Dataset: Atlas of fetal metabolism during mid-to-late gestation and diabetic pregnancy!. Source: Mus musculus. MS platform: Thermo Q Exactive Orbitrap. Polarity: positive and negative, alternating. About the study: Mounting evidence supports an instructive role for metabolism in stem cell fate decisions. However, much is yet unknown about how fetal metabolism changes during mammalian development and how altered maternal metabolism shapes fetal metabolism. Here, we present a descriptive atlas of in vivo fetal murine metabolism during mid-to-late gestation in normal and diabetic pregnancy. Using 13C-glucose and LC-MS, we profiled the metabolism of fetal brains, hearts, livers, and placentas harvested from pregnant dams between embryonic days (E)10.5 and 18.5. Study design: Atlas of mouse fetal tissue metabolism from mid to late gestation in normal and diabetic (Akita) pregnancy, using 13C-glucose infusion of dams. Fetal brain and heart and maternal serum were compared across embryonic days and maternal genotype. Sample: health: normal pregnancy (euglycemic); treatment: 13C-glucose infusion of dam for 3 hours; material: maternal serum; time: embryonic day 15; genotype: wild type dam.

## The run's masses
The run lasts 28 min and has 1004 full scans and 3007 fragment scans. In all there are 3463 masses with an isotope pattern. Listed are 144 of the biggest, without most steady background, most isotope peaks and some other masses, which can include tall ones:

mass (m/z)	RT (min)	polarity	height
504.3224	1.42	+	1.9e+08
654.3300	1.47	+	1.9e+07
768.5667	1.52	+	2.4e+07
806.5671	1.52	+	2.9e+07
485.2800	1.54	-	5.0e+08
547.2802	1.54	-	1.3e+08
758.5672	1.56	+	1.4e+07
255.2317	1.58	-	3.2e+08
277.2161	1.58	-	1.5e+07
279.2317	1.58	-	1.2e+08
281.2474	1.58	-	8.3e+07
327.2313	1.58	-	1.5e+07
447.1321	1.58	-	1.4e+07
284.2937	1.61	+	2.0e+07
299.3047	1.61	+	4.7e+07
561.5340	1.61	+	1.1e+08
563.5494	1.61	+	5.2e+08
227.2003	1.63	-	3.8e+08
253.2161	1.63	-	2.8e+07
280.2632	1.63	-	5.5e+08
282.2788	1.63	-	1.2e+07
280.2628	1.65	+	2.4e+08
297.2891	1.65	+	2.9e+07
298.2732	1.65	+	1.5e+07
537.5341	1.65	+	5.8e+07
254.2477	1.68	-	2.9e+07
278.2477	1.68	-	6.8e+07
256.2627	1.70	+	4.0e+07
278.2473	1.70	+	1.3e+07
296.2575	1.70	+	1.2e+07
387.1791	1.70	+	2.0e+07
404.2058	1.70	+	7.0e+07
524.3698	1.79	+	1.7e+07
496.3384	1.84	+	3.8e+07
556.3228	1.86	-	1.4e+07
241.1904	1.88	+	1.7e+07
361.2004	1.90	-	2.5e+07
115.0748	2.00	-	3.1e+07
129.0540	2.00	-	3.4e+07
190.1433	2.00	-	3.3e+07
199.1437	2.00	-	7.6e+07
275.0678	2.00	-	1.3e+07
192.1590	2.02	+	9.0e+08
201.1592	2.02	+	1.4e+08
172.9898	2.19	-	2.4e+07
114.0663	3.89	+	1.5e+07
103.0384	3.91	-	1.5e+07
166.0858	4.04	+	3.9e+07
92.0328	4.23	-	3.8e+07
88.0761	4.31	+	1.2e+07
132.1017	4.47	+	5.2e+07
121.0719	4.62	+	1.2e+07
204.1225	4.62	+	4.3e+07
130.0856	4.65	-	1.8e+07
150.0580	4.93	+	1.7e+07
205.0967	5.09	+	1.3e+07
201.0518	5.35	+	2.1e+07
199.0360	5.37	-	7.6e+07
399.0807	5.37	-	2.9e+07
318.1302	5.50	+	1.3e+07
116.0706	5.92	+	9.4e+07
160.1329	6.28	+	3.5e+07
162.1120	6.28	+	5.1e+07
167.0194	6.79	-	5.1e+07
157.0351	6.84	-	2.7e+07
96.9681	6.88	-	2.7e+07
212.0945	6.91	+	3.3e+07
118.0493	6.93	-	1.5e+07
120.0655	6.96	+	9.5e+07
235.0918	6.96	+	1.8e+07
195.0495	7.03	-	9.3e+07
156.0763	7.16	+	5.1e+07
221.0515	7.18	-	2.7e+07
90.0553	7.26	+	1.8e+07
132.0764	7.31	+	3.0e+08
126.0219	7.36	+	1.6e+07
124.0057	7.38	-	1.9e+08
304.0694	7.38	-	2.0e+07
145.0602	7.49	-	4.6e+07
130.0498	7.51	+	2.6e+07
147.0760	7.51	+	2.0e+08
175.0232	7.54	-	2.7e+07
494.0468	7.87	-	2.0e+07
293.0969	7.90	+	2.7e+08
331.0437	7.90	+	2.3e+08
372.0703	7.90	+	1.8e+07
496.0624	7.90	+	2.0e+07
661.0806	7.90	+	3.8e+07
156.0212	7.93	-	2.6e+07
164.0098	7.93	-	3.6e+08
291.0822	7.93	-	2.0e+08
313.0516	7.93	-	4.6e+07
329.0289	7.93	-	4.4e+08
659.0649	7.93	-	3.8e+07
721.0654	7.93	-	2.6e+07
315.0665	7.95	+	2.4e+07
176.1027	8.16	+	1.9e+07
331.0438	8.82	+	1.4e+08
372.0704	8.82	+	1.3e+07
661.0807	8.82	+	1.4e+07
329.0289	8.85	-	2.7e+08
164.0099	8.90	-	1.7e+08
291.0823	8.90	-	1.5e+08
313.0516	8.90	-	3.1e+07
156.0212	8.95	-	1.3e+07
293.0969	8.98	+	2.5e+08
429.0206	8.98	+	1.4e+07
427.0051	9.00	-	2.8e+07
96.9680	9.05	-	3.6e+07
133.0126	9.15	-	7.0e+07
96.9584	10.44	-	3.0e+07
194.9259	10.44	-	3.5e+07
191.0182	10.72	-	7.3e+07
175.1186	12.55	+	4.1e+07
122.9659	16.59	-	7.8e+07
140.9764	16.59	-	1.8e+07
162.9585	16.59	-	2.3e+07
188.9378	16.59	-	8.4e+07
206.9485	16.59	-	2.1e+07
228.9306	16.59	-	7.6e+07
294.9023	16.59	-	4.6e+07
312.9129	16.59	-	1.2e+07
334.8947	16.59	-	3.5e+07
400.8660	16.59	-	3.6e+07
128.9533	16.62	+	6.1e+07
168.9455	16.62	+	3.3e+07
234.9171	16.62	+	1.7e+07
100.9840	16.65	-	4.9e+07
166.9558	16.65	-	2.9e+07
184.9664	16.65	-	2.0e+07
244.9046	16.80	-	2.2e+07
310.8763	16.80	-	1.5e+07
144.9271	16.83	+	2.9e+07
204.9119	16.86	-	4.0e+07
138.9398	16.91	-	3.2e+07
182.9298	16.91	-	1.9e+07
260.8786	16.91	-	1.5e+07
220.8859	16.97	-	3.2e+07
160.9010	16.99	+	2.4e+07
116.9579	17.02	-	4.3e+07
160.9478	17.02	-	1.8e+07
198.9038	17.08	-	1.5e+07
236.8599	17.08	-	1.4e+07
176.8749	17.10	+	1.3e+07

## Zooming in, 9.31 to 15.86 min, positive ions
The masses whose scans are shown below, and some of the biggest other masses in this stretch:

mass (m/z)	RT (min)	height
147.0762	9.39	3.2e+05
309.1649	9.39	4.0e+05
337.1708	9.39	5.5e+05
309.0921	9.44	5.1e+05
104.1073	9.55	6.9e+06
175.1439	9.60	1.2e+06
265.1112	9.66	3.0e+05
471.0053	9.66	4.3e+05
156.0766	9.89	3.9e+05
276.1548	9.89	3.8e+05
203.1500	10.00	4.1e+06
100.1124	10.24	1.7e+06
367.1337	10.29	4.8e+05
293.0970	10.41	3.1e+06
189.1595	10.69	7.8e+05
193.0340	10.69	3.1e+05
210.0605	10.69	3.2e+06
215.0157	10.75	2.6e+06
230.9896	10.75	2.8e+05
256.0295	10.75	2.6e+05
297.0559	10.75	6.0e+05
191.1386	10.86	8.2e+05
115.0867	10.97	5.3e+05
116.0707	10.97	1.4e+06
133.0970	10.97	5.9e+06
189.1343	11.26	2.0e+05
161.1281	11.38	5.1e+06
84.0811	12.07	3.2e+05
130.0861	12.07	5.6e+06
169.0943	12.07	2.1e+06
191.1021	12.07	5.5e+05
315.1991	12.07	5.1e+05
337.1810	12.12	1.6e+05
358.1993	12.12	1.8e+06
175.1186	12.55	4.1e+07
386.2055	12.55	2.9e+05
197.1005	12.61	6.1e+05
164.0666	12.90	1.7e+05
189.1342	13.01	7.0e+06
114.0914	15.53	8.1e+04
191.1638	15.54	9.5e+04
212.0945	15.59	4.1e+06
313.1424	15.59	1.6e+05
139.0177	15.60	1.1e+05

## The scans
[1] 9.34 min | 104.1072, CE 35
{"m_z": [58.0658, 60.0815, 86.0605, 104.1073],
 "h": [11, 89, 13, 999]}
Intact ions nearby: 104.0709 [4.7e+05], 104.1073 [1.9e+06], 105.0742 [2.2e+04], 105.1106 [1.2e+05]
Choline, C[N+](C)(C)CCO; C5H14NO, [M]+. No standard was run. (p = 0.92).
Annotated peaks: 58.0658 C3H8N+ dimethyliminium | 60.0815 C3H10N+ protonated trimethylamine | 104.1073 C5H14NO+ (precursor)
Ranked candidates for C5H14NO [M]+: 0.92 Choline, C[N+](C)(C)CCO | 0.08 other

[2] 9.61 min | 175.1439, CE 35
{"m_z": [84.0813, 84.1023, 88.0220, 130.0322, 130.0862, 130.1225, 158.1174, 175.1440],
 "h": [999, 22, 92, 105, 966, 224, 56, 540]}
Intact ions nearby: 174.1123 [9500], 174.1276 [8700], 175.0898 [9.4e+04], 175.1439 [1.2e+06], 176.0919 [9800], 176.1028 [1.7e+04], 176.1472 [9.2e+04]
C8H19N2O2+; most likely C8H18N2O2 as [M+H]+. No structure assigned. (p = 0.81).
Annotated peaks: 84.0813 C5H10N+ (loss of C3H9NO2) | 130.0862 C6H12NO2+ (loss of C2H7N) | 130.1225 C7H16NO+ (loss of CH3NO) | 158.1174 C8H16NO2+ (loss of NH3) | 175.1440 C8H19N2O2+ (precursor)
Ranked candidates for C8H18N2O2 [M+H]+: 0.38 N6,N6-Dimethyllysine, CN(C)CCCCC(N)C(=O)O | 0.05 2-amino-6-(ethylamino)hexanoic acid, CCNCCCCC(N)C(=O)O | 0.57 other

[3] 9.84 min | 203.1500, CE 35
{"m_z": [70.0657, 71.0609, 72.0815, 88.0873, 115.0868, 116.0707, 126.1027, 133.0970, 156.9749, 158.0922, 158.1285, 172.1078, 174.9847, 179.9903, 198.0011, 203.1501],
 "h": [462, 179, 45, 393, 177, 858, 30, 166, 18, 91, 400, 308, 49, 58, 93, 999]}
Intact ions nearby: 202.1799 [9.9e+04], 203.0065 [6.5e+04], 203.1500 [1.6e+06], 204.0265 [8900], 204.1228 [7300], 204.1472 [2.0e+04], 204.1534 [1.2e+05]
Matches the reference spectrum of Symmetric dimethylarginine. Formula C8H18N4O2, ion [M+H]+, structure C(=O)(O)C(N)CCCNC(=NC)NC. The spectrum does not separate it from N,N-dimethylarginine (CN(C)C(=N)NCCCC(N)C(=O)O).
Annotated peaks: 70.0657 C4H8N+ | 71.0609 C3H7N2+ | 72.0815 C4H10N+ | 88.0873 C3H10N3+ | 115.0868 C5H11N2O+ (loss of C3H8N2O) | 116.0707 C5H10NO2+ (loss of C3H9N3) | 126.1027 C6H12N3+ (loss of C2H7NO2) | 133.0970 C5H13N2O2+ (loss of C3H6N2) | 158.1285 C7H16N3O+ (loss of CH3NO) | 172.1078 C7H14N3O2+ (loss of CH5N) | 203.1501 C8H19N4O2+ (precursor)

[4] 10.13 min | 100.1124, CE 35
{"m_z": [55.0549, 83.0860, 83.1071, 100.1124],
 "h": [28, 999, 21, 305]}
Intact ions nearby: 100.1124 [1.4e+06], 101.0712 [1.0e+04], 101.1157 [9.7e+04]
The ion is C6H14N+. (p = 1.00).
Annotated peaks: 83.0860 C6H11+ (loss of NH3) | 100.1124 C6H14N+ (precursor)

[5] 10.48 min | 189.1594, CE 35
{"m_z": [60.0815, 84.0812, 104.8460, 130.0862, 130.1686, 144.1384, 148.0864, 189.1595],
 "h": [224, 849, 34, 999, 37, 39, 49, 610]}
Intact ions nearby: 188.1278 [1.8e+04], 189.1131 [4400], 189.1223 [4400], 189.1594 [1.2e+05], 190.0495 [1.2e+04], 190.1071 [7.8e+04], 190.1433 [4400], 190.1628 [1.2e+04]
The ion is C9H21N2O2+. (p = 1.00).
Annotated peaks: 60.0815 C3H10N+ | 84.0812 C5H10N+ | 130.0862 C6H12NO2+ (loss of C3H9N) | 189.1595 C9H21N2O2+ (precursor)

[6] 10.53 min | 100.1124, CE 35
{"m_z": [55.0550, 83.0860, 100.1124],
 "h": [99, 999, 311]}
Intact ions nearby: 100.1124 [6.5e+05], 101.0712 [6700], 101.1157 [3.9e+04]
The ion is C6H14N+. (p = 1.00).
Annotated peaks: 55.0550 C4H7+ (loss of C2H7N) | 83.0860 C6H11+ (loss of NH3) | 100.1124 C6H14N+ (precursor)

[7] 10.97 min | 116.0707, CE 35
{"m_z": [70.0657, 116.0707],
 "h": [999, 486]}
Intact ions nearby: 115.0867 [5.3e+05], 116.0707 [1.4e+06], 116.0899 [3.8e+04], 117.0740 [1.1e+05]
Proline, O=C(O)C1CCCN1; C5H9NO2, [M+H]+. No standard was run. (p = 0.92).
Annotated peaks: 70.0657 C4H8N+ pyrrolinium (proline/pyrrolidine immonium) | 116.0707 C5H10NO2+ (precursor)
Ranked candidates for C5H9NO2 [M+H]+: 0.92 Proline, O=C(O)C1CCCN1 | 0.08 other

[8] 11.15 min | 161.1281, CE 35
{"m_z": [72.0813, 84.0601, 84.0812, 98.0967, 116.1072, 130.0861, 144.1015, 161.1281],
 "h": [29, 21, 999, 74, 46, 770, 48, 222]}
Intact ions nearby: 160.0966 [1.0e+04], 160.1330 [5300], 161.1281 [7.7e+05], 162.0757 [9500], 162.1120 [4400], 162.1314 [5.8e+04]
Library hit: N-Methyllysine; C7H16N2O2; [M+H]+; CNCCCCC(N)C(=O)O.
Annotated peaks: 84.0812 C5H10N+ (loss of C2H7NO2) | 98.0967 C6H12N+ (loss of CH5NO2) | 116.1072 C6H14NO+ (loss of CH3NO) | 130.0861 C6H12NO2+ (loss of CH5N) | 144.1015 C7H14NO2+ (loss of NH3) | 161.1281 C7H17N2O2+ (precursor)

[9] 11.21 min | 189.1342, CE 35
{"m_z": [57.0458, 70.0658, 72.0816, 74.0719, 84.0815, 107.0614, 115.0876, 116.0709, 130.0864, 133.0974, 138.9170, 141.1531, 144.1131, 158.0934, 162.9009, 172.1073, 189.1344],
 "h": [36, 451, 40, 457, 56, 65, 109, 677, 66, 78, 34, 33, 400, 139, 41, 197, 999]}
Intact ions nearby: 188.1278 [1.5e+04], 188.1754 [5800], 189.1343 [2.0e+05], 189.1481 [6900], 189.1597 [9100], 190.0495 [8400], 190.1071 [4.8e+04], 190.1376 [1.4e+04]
C7H16N4O2, seen as [M+H]+. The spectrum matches Targinine, C(CCC(N)C(=O)O)NC(=N)NC (MSI level 2).
Annotated peaks: 57.0458 C2H5N2+ | 70.0658 C4H8N+ | 72.0816 C4H10N+ | 115.0876 C5H11N2O+ (loss of C2H6N2O) | 116.0709 C5H10NO2+ (loss of C2H7N3) | 133.0974 C5H13N2O2+ (loss of C2H4N2) | 144.1131 C6H14N3O+ (loss of CH3NO) | 158.0934 C6H12N3O2+ (loss of CH5N) | 172.1073 C7H14N3O2+ (loss of NH3) | 189.1344 C7H17N4O2+ (precursor)

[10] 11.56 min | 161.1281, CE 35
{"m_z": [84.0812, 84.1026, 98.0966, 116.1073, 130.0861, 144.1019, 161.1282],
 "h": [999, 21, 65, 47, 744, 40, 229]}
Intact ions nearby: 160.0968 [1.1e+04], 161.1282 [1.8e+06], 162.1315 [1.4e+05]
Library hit: N-Methyllysine; C7H16N2O2; [M+H]+; CNCCCCC(N)C(=O)O.
Annotated peaks: 84.0812 C5H10N+ (loss of C2H7NO2) | 98.0966 C6H12N+ (loss of CH5NO2) | 116.1073 C6H14NO+ (loss of CH3NO) | 130.0861 C6H12NO2+ (loss of CH5N) | 144.1019 C7H14NO2+ (loss of NH3) | 161.1282 C7H17N2O2+ (precursor)

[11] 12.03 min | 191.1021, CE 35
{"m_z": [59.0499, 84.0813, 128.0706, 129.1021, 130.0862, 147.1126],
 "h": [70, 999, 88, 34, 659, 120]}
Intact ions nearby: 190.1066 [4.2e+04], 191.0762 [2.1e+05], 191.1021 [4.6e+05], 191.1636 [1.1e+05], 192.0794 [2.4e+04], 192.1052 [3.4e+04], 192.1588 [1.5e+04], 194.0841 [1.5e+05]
The ion is C7H15N2O4+. (p = 1.00).
Annotated peaks: 59.0499 C3H7O+ | 84.0813 C5H10N+ | 128.0706 C6H10NO2+ (loss of CH5NO2) | 130.0862 C6H12NO2+ (loss of CH3NO2) | 147.1126 C6H15N2O2+ (loss of CO2)
Ranked candidates for C7H14N2O4 [M+H]+: 0.24 6-amino-2-(carboxyamino)hexanoic acid, NCCCCC(NC(=O)O)C(=O)O | 0.13 Lysine Nz-Carboxylic Acid, NC(CCCCNC(=O)O)C(=O)O | 0.63 other

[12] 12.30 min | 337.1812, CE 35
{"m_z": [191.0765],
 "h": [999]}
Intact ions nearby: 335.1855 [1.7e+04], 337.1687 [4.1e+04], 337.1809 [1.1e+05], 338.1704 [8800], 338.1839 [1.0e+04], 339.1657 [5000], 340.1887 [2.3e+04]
Best ion formula, uncertain: C20H22FN4+. Much of the strong signal is not assigned to this ion.

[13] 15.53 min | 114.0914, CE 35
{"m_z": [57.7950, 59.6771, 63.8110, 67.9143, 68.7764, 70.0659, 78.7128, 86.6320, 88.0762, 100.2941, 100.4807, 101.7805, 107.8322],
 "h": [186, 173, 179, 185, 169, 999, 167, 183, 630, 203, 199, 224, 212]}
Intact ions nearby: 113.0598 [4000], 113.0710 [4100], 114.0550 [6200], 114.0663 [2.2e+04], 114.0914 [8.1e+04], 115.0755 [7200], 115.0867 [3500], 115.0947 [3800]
C6H12NO+; most likely C6H11NO as [M+H]+. No structure assigned. Much of the strong signal is not assigned to this ion.

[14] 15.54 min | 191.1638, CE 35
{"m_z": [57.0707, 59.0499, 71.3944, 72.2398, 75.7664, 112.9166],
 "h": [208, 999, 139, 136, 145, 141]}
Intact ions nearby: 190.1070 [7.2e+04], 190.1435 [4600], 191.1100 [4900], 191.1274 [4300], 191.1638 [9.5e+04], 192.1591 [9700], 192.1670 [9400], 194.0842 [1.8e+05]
The ion is C10H23O3+. (p = 0.96).
Annotated peaks: 57.0707 C4H9+ | 59.0499 C3H7O+
Ranked candidates for C10H22O3 [M+H]+: 0.11 1-(1-butoxypropan-2-yloxy)propan-2-ol, CCCCOCC(C)OCC(C)O | 0.04 1-[2-[(2-methylpropan-2-yl)oxy]propoxy]propan-2-ol, CC(O)COCC(C)OC(C)(C)C | 0.85 other

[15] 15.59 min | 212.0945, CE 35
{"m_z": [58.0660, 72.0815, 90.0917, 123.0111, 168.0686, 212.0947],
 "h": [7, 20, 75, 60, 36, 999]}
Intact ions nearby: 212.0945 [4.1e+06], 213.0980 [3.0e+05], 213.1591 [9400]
The ion is C7H18NO4S+. (p = 1.00). Class: Organic sulfonic acids and derivatives.
Annotated peaks: 58.0660 C3H8N+ | 72.0815 C4H10N+ | 90.0917 C4H12NO+ | 123.0111 C3H7O3S+ (loss of C4H11NO) | 168.0686 C5H14NO3S+ (loss of C2H4O) | 212.0947 C7H18NO4S+ (precursor)

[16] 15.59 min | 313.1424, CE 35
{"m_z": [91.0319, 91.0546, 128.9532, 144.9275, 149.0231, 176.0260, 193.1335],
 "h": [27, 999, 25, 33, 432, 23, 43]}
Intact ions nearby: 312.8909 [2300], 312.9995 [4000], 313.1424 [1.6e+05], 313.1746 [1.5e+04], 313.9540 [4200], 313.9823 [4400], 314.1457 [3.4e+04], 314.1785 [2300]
Likely Benzyl butyl phthalate, CCCCOC(=O)c1ccccc1C(=O)OCc1ccccc1 or a close isomer (C19H20O4, [M+H]+). (p = 0.86).
Annotated peaks: 91.0546 C7H7+ | 149.0231 C8H5O3+

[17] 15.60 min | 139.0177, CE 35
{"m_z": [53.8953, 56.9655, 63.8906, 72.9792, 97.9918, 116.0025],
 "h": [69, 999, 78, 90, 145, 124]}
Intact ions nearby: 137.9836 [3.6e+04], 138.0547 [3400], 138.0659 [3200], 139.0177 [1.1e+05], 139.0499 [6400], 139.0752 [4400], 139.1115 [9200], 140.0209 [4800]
Probably not a sample metabolite as such: calcium adduct ion, CaC4H7N2O+. This scan alone may not settle the call. (p = 0.90)

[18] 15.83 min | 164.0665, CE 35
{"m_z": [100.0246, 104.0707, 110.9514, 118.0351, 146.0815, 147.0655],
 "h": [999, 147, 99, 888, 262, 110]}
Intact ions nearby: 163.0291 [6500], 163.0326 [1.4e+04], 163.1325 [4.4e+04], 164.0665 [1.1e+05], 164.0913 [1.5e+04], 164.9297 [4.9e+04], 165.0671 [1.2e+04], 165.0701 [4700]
Probably not a sample metabolite as such: magnesium adduct ion, MgC6H10N3O+. (p = 0.65)

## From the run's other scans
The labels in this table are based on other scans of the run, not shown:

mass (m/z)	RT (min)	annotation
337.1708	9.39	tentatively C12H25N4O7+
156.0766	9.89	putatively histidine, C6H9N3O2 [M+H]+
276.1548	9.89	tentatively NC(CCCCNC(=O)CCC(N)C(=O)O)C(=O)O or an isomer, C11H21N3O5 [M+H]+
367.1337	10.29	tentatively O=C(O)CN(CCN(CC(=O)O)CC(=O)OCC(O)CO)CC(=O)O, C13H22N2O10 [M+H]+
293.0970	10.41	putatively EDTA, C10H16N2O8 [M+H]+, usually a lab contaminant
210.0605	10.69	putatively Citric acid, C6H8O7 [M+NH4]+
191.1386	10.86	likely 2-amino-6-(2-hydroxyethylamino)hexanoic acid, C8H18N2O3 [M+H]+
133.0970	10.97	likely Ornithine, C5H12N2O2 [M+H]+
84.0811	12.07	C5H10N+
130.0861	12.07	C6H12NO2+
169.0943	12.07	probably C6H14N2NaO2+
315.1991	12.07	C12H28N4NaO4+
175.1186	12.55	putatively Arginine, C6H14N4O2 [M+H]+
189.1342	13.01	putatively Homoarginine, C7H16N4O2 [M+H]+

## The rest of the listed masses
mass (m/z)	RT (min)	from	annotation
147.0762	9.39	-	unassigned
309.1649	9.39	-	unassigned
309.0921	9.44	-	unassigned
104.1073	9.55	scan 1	Choline, C5H14NO [M]+
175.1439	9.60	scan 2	probably C8H18N2O2 [M+H]+
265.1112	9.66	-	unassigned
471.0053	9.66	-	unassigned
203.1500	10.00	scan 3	putatively Symmetric dimethylarginine or an isomer, C8H18N4O2 [M+H]+
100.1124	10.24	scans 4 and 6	C6H14N+
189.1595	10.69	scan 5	C9H21N2O2+
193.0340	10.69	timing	probably [M+H]+ of the molecule that gives 210.0605 (putatively Citric acid)
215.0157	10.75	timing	probably [M+Na]+ of the molecule that gives 210.0605 (putatively Citric acid)
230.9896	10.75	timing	probably [M+K]+ of the molecule that gives 210.0605 (putatively Citric acid)
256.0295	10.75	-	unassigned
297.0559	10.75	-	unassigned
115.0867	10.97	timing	probably [M+H-H2O]+ of the molecule that gives 133.0970 (likely Ornithine)
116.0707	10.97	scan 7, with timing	Proline, C5H9NO2 [M+H]+, though it may just be [M+H-NH3]+ of the molecule that gives 133.0970 (likely Ornithine)
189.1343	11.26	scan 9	putatively Targinine, C7H16N4O2 [M+H]+
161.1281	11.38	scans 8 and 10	putatively N-Methyllysine, C7H16N2O2 [M+H]+
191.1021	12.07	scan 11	C7H15N2O4+
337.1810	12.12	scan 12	tentatively C20H22FN4+ (the spectrum may be mixed)
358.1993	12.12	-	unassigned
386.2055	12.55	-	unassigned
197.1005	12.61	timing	probably [M+Na]+ of the molecule that gives 175.1186 (putatively Arginine)
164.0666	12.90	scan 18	probably a magnesium adduct ion
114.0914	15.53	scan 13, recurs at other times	probably C6H11NO [M+H]+ (the spectrum may be mixed) (perhaps background, or a peak's tail)
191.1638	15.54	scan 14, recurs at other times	C10H23O3+ (perhaps background, or a peak's tail)
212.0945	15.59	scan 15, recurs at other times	C7H18NO4S+ (perhaps background, or a peak's tail)
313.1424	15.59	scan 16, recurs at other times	likely Benzyl butyl phthalate or an isomer, C19H20O4 [M+H]+, usually a lab contaminant (perhaps background, or a peak's tail)
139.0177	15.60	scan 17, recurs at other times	probably a calcium adduct ion (perhaps background, or a peak's tail)

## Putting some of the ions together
- At 10.69 min, 4 masses probably come from one molecule, putatively Citric acid (C6H8O7): 210.0605 [M+NH4]+, 193.0340 [M+H]+, 215.0157 [M+Na]+ and 230.9896 [M+K]+.
- At 10.97 min, 2 masses probably come from one molecule, likely Ornithine (C5H12N2O2): 133.0970 [M+H]+ and 115.0867 [M+H-H2O]+.
- At 12.55 min, 2 masses probably come from one molecule, putatively Arginine (C6H14N4O2): 175.1186 [M+H]+ and 197.1005 [M+Na]+.